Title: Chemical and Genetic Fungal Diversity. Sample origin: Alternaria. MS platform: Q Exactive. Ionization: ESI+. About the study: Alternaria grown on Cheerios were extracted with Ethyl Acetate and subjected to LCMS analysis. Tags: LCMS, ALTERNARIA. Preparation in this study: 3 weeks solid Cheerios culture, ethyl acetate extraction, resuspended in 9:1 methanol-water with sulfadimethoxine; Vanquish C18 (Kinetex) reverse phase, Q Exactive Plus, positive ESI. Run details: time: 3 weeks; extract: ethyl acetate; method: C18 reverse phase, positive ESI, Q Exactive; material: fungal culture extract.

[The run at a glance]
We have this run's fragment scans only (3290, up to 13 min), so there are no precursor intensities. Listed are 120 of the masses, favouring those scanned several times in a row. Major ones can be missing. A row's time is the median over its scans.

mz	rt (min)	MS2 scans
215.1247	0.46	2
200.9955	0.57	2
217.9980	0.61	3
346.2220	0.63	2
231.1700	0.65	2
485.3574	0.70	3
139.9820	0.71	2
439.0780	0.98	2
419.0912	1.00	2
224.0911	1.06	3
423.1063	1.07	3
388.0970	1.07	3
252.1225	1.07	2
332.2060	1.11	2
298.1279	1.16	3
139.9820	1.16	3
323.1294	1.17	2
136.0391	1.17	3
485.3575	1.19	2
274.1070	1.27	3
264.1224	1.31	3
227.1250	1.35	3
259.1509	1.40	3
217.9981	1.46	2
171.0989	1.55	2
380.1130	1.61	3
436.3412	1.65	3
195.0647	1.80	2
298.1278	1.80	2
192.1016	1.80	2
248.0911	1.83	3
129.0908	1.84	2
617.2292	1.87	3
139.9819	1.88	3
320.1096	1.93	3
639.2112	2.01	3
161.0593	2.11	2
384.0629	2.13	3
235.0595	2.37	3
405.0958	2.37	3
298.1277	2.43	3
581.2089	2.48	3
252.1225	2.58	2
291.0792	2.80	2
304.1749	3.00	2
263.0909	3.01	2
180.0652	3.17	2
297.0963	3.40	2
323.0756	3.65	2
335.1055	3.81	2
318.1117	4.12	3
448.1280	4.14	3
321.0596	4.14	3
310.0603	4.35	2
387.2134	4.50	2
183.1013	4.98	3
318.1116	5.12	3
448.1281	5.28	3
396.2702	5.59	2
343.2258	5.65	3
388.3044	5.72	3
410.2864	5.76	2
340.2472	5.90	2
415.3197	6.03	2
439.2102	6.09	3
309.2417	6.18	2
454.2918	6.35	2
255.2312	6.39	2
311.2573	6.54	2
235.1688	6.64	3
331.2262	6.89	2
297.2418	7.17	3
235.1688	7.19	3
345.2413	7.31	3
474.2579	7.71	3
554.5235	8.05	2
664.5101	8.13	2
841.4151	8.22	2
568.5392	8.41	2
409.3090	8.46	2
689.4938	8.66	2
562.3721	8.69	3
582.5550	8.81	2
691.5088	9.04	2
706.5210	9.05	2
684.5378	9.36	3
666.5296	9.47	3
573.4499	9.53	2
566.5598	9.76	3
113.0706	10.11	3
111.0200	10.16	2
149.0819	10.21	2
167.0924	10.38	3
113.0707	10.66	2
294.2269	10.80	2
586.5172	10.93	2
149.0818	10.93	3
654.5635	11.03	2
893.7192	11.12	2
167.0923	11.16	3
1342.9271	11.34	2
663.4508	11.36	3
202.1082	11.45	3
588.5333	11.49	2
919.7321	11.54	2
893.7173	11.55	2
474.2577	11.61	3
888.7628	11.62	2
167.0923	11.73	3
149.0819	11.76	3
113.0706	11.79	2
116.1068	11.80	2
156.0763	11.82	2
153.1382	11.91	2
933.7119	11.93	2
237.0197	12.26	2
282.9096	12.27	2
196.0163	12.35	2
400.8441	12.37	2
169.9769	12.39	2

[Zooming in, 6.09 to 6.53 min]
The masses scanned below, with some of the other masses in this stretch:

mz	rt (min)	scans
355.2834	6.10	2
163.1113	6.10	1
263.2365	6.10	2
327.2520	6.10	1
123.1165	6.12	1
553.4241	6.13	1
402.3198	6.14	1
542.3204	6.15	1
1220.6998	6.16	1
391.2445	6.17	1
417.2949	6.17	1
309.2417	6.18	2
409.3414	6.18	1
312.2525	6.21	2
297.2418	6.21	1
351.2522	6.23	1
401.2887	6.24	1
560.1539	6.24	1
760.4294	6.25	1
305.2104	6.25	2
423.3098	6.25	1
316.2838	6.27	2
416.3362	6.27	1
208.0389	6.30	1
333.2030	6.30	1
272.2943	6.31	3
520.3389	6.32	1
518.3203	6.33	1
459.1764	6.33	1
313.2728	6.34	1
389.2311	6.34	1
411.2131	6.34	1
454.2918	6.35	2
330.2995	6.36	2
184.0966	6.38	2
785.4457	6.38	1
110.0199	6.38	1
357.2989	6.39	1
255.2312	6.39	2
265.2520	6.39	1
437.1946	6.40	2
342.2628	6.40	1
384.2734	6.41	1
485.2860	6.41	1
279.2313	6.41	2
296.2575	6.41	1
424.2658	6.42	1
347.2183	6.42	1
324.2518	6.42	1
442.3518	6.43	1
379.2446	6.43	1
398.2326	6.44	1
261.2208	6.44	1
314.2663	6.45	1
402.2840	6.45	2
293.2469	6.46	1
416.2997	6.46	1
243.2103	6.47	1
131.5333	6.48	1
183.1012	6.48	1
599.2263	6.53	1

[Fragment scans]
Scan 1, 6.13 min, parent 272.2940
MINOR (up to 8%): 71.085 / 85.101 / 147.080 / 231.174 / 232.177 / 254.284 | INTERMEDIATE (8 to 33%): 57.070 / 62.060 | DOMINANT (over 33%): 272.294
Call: Likely formula C17H37NO ([M+H]+, ion C17H38NO+). Confidence 0.98.
Ranked candidates for C17H37NO [M+H]+:
  CCCCCCCCCCCCCC(C)NCCO (in silico) (0.12)
  2-pentadecoxyethanamine, CCCCCCCCCCCCCCCOCCN (0.10)
  something else (0.78)
Peak formulas, by exact mass:
  57.070 C4H9+
  62.060 C2H8NO+
  71.085 C5H11+
  85.101 C6H13+
  272.294 C17H38NO+ precursor

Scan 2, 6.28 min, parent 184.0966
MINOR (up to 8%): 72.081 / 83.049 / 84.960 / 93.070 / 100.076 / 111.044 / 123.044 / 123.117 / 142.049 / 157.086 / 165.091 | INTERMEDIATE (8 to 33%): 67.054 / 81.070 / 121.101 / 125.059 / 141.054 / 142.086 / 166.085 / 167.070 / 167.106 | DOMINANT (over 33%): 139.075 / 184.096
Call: Likely formula C9H13NO3 ([M+H]+, ion C9H14NO3+). Confidence 0.91.
Ranked candidates for C9H13NO3 [M+H]+:
  3-Aipta, CC(=O)C1=C(O)C(C(C)C)NC1=O (0.20)
  something else (0.80)
Peak formulas, by exact mass:
  67.054 C5H7+
  72.081 C4H10N+
  81.070 C6H9+
  83.049 C5H7O+
  93.070 C7H9+
  100.076 C5H10NO+
  111.044 C6H7O2+
  123.044 C7H7O2+
  125.059 C7H9O2+
  139.075 C8H11O2+
  141.054 C7H9O3+
  142.049 C6H8NO3+
  142.086 C7H12NO2+
  157.086 C8H13O3+
  167.070 C9H11O3+
  184.096 C9H14NO3+ precursor

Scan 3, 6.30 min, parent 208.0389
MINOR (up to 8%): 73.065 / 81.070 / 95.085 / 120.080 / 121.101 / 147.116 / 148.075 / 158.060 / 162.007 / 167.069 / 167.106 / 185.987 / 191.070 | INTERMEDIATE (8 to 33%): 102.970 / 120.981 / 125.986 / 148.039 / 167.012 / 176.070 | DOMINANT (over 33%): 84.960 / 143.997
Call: Reads as calcium adduct ion (CaC7H10N3O2+). Confidence 0.63.

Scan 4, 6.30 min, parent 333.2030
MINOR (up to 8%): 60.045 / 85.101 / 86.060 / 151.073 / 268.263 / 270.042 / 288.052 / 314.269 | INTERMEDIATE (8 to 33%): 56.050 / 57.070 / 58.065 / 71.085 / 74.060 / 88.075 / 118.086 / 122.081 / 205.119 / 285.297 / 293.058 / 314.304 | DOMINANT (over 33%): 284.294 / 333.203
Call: Ion formula probably C18H30NaO4+. This scan alone may not settle the call.

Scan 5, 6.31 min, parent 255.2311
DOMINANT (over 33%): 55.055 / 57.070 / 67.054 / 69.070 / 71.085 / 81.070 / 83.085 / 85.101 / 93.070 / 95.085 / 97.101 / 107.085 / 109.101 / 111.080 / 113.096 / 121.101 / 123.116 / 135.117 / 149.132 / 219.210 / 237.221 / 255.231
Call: The ion is C16H31O2+. Confidence 1.00. Class: Fatty Acyls.
Peak formulas, by exact mass:
  55.055 C4H7+
  57.070 C4H9+
  67.054 C5H7+
  69.070 C5H9+
  71.085 C5H11+
  81.070 C6H9+
  83.085 C6H11+
  85.101 C6H13+
  93.070 C7H9+
  95.085 C7H11+
  97.101 C7H13+
  107.085 C8H11+
  109.101 C8H13+
  111.080 C7H11O+
  113.096 C7H13O+
  123.116 C9H15+
  135.117 C10H15+
  219.210 C16H27+
  237.221 C16H29O+
  255.231 C16H31O2+ precursor

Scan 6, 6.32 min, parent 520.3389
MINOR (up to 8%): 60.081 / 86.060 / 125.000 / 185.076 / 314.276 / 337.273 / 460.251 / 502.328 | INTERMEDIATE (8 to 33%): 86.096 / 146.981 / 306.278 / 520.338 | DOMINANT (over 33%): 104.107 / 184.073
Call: Likely formula C26H50NO7P ([M+H]+, ion C26H51NO7P+). Confidence 0.94. Class: Glycerophospholipids.
Peak formulas, by exact mass:
  86.060 C4H8NO+
  86.096 C5H12N+
  104.107 C5H14NO+
  125.000 C2H6O4P+
  184.073 C5H15NO4P+
  306.278 C20H36NO+
  520.338 C26H51NO7P+ precursor

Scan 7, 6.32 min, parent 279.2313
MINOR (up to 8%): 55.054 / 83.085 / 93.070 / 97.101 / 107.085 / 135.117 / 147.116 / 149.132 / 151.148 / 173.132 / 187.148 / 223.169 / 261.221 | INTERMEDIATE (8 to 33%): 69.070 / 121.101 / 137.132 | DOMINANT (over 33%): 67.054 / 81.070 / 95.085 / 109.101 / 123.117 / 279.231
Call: The ion is C18H31O2+. Confidence 1.00. Class: Fatty Acyls.
Peak formulas, by exact mass:
  55.054 C4H7+
  67.054 C5H7+
  69.070 C5H9+
  81.070 C6H9+
  83.085 C6H11+
  93.070 C7H9+
  95.085 C7H11+
  97.101 C7H13+
  107.085 C8H11+
  109.101 C8H13+
  123.117 C9H15+
  135.117 C10H15+
  137.132 C10H17+
  147.116 C11H15+
  149.132 C11H17+
  151.148 C11H19+
  223.169 C14H23O2+
  261.221 C18H29O+
  279.231 C18H31O2+ precursor

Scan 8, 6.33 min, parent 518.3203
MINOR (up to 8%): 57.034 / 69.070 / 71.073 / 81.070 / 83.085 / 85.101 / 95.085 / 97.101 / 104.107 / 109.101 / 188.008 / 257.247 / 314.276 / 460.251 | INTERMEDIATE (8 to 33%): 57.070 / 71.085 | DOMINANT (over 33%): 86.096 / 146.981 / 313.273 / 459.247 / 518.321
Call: Probably LPC 16:0, C24H50NO7P, as [M+Na]+. Confidence 0.72.
Peak formulas, by exact mass:
  57.070 C4H9+
  71.085 C5H11+
  85.101 C6H13+
  86.096 C5H12N+
  95.085 C7H11+
  146.981 C2H5NaO4P+
  313.273 C19H37O3+
  459.247 C21H41NaO7P+
  518.321 C24H50NNaO7P+ precursor

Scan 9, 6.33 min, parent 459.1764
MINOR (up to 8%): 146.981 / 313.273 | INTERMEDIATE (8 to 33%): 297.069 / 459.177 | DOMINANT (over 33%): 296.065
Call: Likely formula C26H28O6 ([M+Na]+, ion C26H28NaO6+). Confidence 0.86.
Peak formulas, by exact mass:
  296.065 C15H13NaO5+•
  459.177 C26H28NaO6+ precursor

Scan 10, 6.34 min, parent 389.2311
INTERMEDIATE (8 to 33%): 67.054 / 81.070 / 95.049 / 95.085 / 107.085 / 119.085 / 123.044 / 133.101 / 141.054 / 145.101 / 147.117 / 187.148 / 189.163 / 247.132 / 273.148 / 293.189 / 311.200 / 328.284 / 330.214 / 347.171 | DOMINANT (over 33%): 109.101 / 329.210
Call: Likely formula C23H32O5 ([M+H]+, ion C23H33O5+). Confidence 0.88.
Ranked candidates for C23H32O5 [M+H]+:
  Tricycloalternarene b, CC(=O)OCC(C)=CCCC(C)C1=CCC2(C)OC3=C(CC12)C(=O)C(O)CC3 (0.11)
  CC(=O)OC(C)(C)C=CCC(C)C1=CCC2(C)OC3=C(CC12)C(=O)C(O)CC3 (in silico) (0.04)
  CC(=O)OCC(C)=CCCC(C)C1=CCC2(C)OC3=C(CC12)C(=O)CCC3O (in silico) (0.04)
  something else (0.81)
Peak formulas, by exact mass:
  67.054 C5H7+
  81.070 C6H9+
  95.049 C6H7O+
  95.085 C7H11+
  107.085 C8H11+
  109.101 C8H13+
  119.085 C9H11+
  123.044 C7H7O2+
  133.101 C10H13+
  141.054 C7H9O3+
  145.101 C11H13+
  147.117 C11H15+
  187.148 C14H19+
  189.163 C14H21+
  247.132 C15H19O3+
  273.148 C17H21O3+
  293.189 C21H25O+
  311.200 C21H27O2+
  329.210 C21H29O3+

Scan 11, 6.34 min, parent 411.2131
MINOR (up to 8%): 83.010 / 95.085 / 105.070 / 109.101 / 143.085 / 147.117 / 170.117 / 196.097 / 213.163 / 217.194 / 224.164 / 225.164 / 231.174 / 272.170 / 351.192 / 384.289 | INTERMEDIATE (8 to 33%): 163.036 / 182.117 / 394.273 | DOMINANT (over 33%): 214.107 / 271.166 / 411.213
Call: Appears at about the same time as scan 10, and together they fit one molecule, C23H32O5, as [M+H]+ there and [M+Na]+ here. That would make the ion C23H32NaO5+.
Peak formulas, by exact mass:
  83.010 C2H4NaO2+
  95.085 C7H11+
  105.070 C8H9+
  109.101 C8H13+
  143.085 C11H11+
  147.117 C11H15+
  163.036 C7H8NaO3+
  213.163 C16H21+
  217.194 C16H25+
  225.164 C17H21+
  231.174 C16H23O+
  271.166 C16H24NaO2+
  351.192 C21H28NaO3+
  411.213 C23H32NaO5+ precursor

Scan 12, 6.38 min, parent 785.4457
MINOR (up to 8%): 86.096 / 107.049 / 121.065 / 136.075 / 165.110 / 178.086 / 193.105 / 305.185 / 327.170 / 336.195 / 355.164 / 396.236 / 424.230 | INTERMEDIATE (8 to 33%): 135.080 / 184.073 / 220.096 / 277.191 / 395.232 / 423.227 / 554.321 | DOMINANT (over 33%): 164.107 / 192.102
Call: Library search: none. Formula: undetermined. Small ions: 164.107 C10H14NO+, 135.080 C9H11O+, 107.049 C7H7O+.

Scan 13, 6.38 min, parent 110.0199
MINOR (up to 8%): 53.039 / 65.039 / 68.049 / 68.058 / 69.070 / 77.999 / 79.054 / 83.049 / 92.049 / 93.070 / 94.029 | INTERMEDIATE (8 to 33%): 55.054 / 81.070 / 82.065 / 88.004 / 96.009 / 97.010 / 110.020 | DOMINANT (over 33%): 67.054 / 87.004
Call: Reads as inorganic or metal-containing ion. This scan alone may not settle the call. Confidence 0.89.

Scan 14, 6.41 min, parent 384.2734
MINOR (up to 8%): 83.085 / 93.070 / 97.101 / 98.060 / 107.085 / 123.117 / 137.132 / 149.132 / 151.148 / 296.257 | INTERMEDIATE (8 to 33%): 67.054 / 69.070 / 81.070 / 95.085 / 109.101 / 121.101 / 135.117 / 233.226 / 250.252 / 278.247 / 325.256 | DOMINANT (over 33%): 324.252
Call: Likely formula C21H37NO5 ([M+H]+, ion C21H38NO5+). Confidence 0.80. Class: Carboxylic acids and derivatives.
Peak formulas, by exact mass:
  67.054 C5H7+
  69.070 C5H9+
  81.070 C6H9+
  83.085 C6H11+
  93.070 C7H9+
  95.085 C7H11+
  97.101 C7H13+
  98.060 C5H8NO+
  107.085 C8H11+
  109.101 C8H13+
  123.117 C9H15+
  135.117 C10H15+
  137.132 C10H17+
  149.132 C11H17+
  151.148 C11H19+
  233.226 C17H29+
  250.252 C17H32N+
  278.247 C18H32NO+
  296.257 C18H34NO2+
  324.252 C19H34NO3+

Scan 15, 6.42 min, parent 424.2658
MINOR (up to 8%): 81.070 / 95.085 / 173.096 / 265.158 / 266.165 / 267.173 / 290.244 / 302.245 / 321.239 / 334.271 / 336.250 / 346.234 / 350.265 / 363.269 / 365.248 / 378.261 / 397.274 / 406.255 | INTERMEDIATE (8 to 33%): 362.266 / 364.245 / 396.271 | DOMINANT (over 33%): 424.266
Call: Likely formula C21H39NO6 ([M+Na]+, ion C21H39NNaO6+). Confidence 0.99.
Peak formulas, by exact mass:
  81.070 C6H9+
  95.085 C7H11+
  173.096 C12H13O+
  290.244 C17H33NNaO+
  302.245 C18H33NNaO+
  321.239 C18H34NaO3+
  334.271 C19H37NNaO2+
  336.250 C18H35NNaO3+
  346.234 C19H33NNaO3+
  350.265 C19H37NNaO3+
  362.266 C20H37NNaO3+
  364.245 C19H35NNaO4+
  378.261 C20H37NNaO4+
  396.271 C20H39NNaO5+
  406.255 C21H37NNaO5+
  424.266 C21H39NNaO6+ precursor

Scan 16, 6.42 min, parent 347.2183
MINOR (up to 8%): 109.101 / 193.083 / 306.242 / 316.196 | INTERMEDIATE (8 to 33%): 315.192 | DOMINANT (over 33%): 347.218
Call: Likely formula C19H32O4 ([M+Na]+, ion C19H32NaO4+). Confidence 0.81.
Ranked candidates for C19H32O4 [M+Na]+:
  Pironetin, CC=CCC(C)C(OC)C(C)C(O)CC1OC(=O)C=CC1CC (0.48)
  something else (0.52)
Peak formulas, by exact mass:
  109.101 C8H13+
  193.083 C9H14NaO3+
  315.192 C18H28NaO3+
  347.218 C19H32NaO4+ precursor

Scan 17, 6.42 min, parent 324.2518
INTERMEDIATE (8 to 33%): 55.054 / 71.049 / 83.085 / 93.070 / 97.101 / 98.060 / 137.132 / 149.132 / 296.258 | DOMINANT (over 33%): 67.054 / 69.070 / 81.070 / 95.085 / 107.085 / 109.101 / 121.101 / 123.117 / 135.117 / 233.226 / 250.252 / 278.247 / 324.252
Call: The ion is C19H34NO3+. Confidence 0.95.
Peak formulas, by exact mass:
  55.054 C4H7+
  67.054 C5H7+
  69.070 C5H9+
  71.049 C4H7O+
  81.070 C6H9+
  83.085 C6H11+
  93.070 C7H9+
  95.085 C7H11+
  97.101 C7H13+
  98.060 C5H8NO+
  107.085 C8H11+
  109.101 C8H13+
  123.117 C9H15+
  135.117 C10H15+
  137.132 C10H17+
  149.132 C11H17+
  233.226 C17H29+
  250.252 C17H32N+
  278.247 C18H32NO+
  296.258 C18H34NO2+
  324.252 C19H34NO3+ precursor

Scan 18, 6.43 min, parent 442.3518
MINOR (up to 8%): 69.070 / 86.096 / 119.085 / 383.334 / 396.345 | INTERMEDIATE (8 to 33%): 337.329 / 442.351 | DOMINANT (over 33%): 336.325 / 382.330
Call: Likely formula C25H47NO5 ([M+H]+, ion C25H48NO5+). Confidence 0.86.
Peak formulas, by exact mass:
  86.096 C5H12N+
  336.325 C22H42NO+
  382.330 C23H44NO3+
  442.351 C25H48NO5+ precursor

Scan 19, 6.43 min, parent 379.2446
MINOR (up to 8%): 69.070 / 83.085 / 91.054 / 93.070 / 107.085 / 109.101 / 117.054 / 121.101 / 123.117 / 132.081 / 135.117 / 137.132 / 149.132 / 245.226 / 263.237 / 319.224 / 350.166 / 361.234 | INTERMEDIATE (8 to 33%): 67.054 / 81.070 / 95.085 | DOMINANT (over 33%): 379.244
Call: Ion formula probably C20H36NaO5+.
Peak formulas, by exact mass:
  67.054 C5H7+
  69.070 C5H9+
  81.070 C6H9+
  83.085 C6H11+
  91.054 C7H7+
  93.070 C7H9+
  95.085 C7H11+
  107.085 C8H11+
  109.101 C8H13+
  117.054 C5H9O3+
  123.117 C9H15+
  135.117 C10H15+
  137.132 C10H17+
  149.132 C11H17+
  245.226 C18H29+
  263.237 C18H31O+
  319.224 C18H32NaO3+
  361.234 C20H34NaO4+
  379.244 C20H36NaO5+ precursor

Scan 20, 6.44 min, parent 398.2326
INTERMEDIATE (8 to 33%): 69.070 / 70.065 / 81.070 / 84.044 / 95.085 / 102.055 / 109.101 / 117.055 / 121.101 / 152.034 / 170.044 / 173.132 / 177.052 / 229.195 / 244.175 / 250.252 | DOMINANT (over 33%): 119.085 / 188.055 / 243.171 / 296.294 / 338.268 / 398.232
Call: Likely formula C24H31NO4 ([M+H]+, ion C24H32NO4+). This scan alone may not settle the call. Confidence 0.70.
Ranked candidates for C24H31NO4 [M+H]+:
  CC=CC=CC1C=CC2CC(C)C=CC2C1(C)C(O)=C1C(=O)NC(C(C)O)C1=O (in silico) (0.07)
  Altercrasin E, CC=CC1C=C2C=CC3CC(C)CCC3C2(C)C(=O)C12C(=O)NC(C(C)O)C2=O (0.05)
  something else (0.88)
Peak formulas, by exact mass:
  69.070 C5H9+
  70.065 C4H8N+
  81.070 C6H9+
  84.044 C4H6NO+
  95.085 C7H11+
  102.055 C4H8NO2+
  109.101 C8H13+
  117.055 C5H9O3+
  119.085 C9H11+
  152.034 C7H6NO3+
  170.044 C7H8NO4+
  173.132 C13H17+
  229.195 C17H25+
  398.232 C24H32NO4+ precursor

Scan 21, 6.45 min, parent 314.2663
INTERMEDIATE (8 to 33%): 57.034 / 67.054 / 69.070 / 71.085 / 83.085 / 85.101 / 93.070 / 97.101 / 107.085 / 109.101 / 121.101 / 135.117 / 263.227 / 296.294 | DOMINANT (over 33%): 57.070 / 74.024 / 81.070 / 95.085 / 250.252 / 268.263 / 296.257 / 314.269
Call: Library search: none. Formula: undetermined. Small ions: 109.101 C8H13+, 107.085 C8H11+, 97.101 C7H13+, 95.085 C7H11+, 93.070 C7H9+, 85.101 C6H13+, 83.085 C6H11+, 81.070 C6H9+, 74.024 C2H4NO2+, 71.085 C5H11+, 69.070 C5H9+, 67.054 C5H7+, 57.070 C4H9+, 57.034 C3H5O+.

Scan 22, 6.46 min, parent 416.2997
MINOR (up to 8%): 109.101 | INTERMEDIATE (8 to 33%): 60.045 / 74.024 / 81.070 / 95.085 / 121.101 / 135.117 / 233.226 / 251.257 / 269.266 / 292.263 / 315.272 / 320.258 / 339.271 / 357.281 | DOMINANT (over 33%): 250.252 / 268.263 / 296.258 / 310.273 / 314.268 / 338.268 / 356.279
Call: Likely formula C22H41NO6 ([M+H]+, ion C22H42NO6+). Confidence 0.99.
Peak formulas, by exact mass:
  60.045 C2H6NO+
  74.024 C2H4NO2+
  81.070 C6H9+
  95.085 C7H11+
  109.101 C8H13+
  135.117 C10H15+
  233.226 C17H29+
  250.252 C17H32N+
  268.263 C17H34NO+
  292.263 C19H34NO+
  296.258 C18H34NO2+
  310.273 C19H36NO2+
  314.268 C18H36NO3+
  320.258 C20H34NO2+
  338.268 C20H36NO3+
  356.279 C20H38NO4+

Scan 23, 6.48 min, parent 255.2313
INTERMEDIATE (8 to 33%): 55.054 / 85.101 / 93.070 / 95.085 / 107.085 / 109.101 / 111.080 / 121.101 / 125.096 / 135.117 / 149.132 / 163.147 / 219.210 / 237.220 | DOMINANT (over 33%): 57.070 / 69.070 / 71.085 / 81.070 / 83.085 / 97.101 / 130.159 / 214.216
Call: The ion is C16H31O2+. Confidence 1.00. Class: Fatty Acyls.
Peak formulas, by exact mass:
  55.054 C4H7+
  57.070 C4H9+
  69.070 C5H9+
  71.085 C5H11+
  81.070 C6H9+
  83.085 C6H11+
  85.101 C6H13+
  93.070 C7H9+
  95.085 C7H11+
  97.101 C7H13+
  107.085 C8H11+
  109.101 C8H13+
  111.080 C7H11O+
  125.096 C8H13O+
  135.117 C10H15+
  219.210 C16H27+
  237.220 C16H29O+

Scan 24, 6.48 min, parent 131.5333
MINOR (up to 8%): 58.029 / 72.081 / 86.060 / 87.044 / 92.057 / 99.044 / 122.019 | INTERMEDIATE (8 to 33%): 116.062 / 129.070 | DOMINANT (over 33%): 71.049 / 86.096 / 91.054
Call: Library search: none. Formula: undetermined.

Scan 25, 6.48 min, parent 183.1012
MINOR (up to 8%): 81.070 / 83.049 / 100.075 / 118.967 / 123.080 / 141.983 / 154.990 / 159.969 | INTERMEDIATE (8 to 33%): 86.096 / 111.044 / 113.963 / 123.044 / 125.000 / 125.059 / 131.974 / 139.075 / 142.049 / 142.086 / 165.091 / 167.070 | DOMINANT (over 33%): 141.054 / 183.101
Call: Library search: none. Formula: undetermined. Precursor loses H2O to 165.091, C3H6 to 141.054, C2H4O2 to 123.080. Small ions: 142.086 C7H12NO2+, 141.054 C7H9O3+, 125.059 C7H9O2+, 123.080 C8H11O+, 123.044 C7H7O2+, 111.044 C6H7O2+, 83.049 C5H7O+, 81.070 C6H9+.

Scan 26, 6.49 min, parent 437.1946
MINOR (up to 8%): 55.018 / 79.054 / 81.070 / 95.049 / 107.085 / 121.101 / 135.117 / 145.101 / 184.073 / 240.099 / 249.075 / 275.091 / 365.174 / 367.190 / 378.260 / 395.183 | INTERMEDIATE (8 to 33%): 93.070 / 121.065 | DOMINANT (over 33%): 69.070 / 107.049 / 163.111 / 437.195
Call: Appears at about the same time as scan 9, and the two masses fit one molecule, C26H28O6, as [M+Na]+ there and [M+H]+ here. So this ion is probably C26H29O6+.
Peak formulas, by exact mass:
  69.070 C5H9+
  79.054 C6H7+
  93.070 C7H9+
  95.049 C6H7O+
  107.049 C7H7O+
  107.085 C8H11+
  121.065 C8H9O+
  135.117 C10H15+
  145.101 C11H13+
  163.111 C11H15O+
  275.091 C15H15O5+
  365.174 C23H25O4+
  437.195 C26H29O6+ precursor

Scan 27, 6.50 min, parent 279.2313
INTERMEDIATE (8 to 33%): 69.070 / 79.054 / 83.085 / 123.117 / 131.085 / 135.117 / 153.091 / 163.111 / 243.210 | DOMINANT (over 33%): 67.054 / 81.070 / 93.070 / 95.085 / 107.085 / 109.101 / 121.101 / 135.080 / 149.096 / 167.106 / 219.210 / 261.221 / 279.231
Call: The ion is C18H31O2+. Confidence 1.00. Class: Fatty Acyls.
Peak formulas, by exact mass:
  67.054 C5H7+
  69.070 C5H9+
  79.054 C6H7+
  81.070 C6H9+
  83.085 C6H11+
  93.070 C7H9+
  95.085 C7H11+
  107.085 C8H11+
  109.101 C8H13+
  123.117 C9H15+
  131.085 C10H11+
  135.080 C9H11O+
  135.117 C10H15+
  149.096 C10H13O+
  153.091 C9H13O2+
  163.111 C11H15O+
  167.106 C10H15O2+
  219.210 C16H27+
  243.210 C18H27+
  261.221 C18H29O+
  279.231 C18H31O2+ precursor

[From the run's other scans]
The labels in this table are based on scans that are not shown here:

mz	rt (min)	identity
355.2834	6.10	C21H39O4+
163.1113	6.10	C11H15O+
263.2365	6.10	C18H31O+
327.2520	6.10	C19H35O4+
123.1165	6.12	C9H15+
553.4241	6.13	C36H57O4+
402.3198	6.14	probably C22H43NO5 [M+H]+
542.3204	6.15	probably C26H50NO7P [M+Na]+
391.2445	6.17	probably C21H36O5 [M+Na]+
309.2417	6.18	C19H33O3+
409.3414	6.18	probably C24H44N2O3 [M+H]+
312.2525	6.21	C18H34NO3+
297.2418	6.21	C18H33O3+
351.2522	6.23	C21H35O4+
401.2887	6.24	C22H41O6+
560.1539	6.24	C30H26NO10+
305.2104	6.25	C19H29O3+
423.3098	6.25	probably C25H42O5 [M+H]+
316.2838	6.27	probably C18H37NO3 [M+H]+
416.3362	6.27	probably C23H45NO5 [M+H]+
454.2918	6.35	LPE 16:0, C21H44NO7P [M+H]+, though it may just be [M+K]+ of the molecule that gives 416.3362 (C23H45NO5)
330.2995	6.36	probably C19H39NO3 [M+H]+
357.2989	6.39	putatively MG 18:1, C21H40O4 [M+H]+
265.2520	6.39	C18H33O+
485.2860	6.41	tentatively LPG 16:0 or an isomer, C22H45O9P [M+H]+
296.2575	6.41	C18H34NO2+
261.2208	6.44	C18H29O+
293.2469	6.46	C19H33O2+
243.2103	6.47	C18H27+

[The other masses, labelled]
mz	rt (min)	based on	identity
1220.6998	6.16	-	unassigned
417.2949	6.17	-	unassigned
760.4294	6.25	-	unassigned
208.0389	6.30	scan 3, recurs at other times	probably a calcium adduct ion (perhaps background, or a peak's tail)
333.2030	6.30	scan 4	tentatively C18H30NaO4+
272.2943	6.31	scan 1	probably C17H37NO [M+H]+
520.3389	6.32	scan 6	probably C26H50NO7P [M+H]+
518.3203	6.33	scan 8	likely LPC 16:0, C24H50NO7P [M+Na]+
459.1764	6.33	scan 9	probably C26H28O6 [M+Na]+
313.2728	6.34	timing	probably [M+H-NH3]+ of the molecule that gives 330.2995 (C19H39NO3)
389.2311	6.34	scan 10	probably C23H32O5 [M+H]+
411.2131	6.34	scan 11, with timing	probably [M+Na]+ of the molecule that gives 389.2311 (C23H32O5)
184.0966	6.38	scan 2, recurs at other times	probably C9H13NO3 [M+H]+ (perhaps background, or a peak's tail)
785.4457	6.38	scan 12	unassigned
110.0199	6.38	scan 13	probably an inorganic or metal-containing ion
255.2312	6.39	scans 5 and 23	C16H31O2+
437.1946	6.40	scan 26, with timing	probably [M+H]+ of the molecule that gives 459.1764 (C26H28O6)
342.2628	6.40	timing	probably [M+NH4]+ of the molecule that gives 347.2183 (C19H32O4)
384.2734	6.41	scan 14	probably C21H37NO5 [M+H]+
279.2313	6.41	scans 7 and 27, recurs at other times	C18H31O2+ (perhaps background, or a peak's tail)
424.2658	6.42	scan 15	probably C21H39NO6 [M+Na]+
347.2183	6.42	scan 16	probably C19H32O4 [M+Na]+
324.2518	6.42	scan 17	C19H34NO3+
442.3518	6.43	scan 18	probably C25H47NO5 [M+H]+
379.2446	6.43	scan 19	tentatively C20H36NaO5+
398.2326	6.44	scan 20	probably C24H31NO4 [M+H]+
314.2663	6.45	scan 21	unassigned
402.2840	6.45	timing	probably [M+H]+ of the molecule that gives 424.2658 (C21H39NO6)
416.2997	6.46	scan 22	probably C22H41NO6 [M+H]+
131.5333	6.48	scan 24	unassigned
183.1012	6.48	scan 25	unassigned
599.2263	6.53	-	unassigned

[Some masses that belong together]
- At 6.33 min, 2 masses probably come from one molecule, C26H28O6: 459.1764 [M+Na]+ and 437.1946 [M+H]+.
- At 6.34 min, 2 masses probably come from one molecule, C23H32O5: 389.2311 [M+H]+ and 411.2131 [M+Na]+.
- At 6.36 min, 2 masses probably come from one molecule, C19H39NO3: 330.2995 [M+H]+ and 313.2728 [M+H-NH3]+.
- At 6.42 min, 2 masses probably come from one molecule, C21H39NO6: 424.2658 [M+Na]+ and 402.2840 [M+H]+.
- At 6.42 min, 2 masses probably come from one molecule, C19H32O4: 347.2183 [M+Na]+ and 342.2628 [M+NH4]+.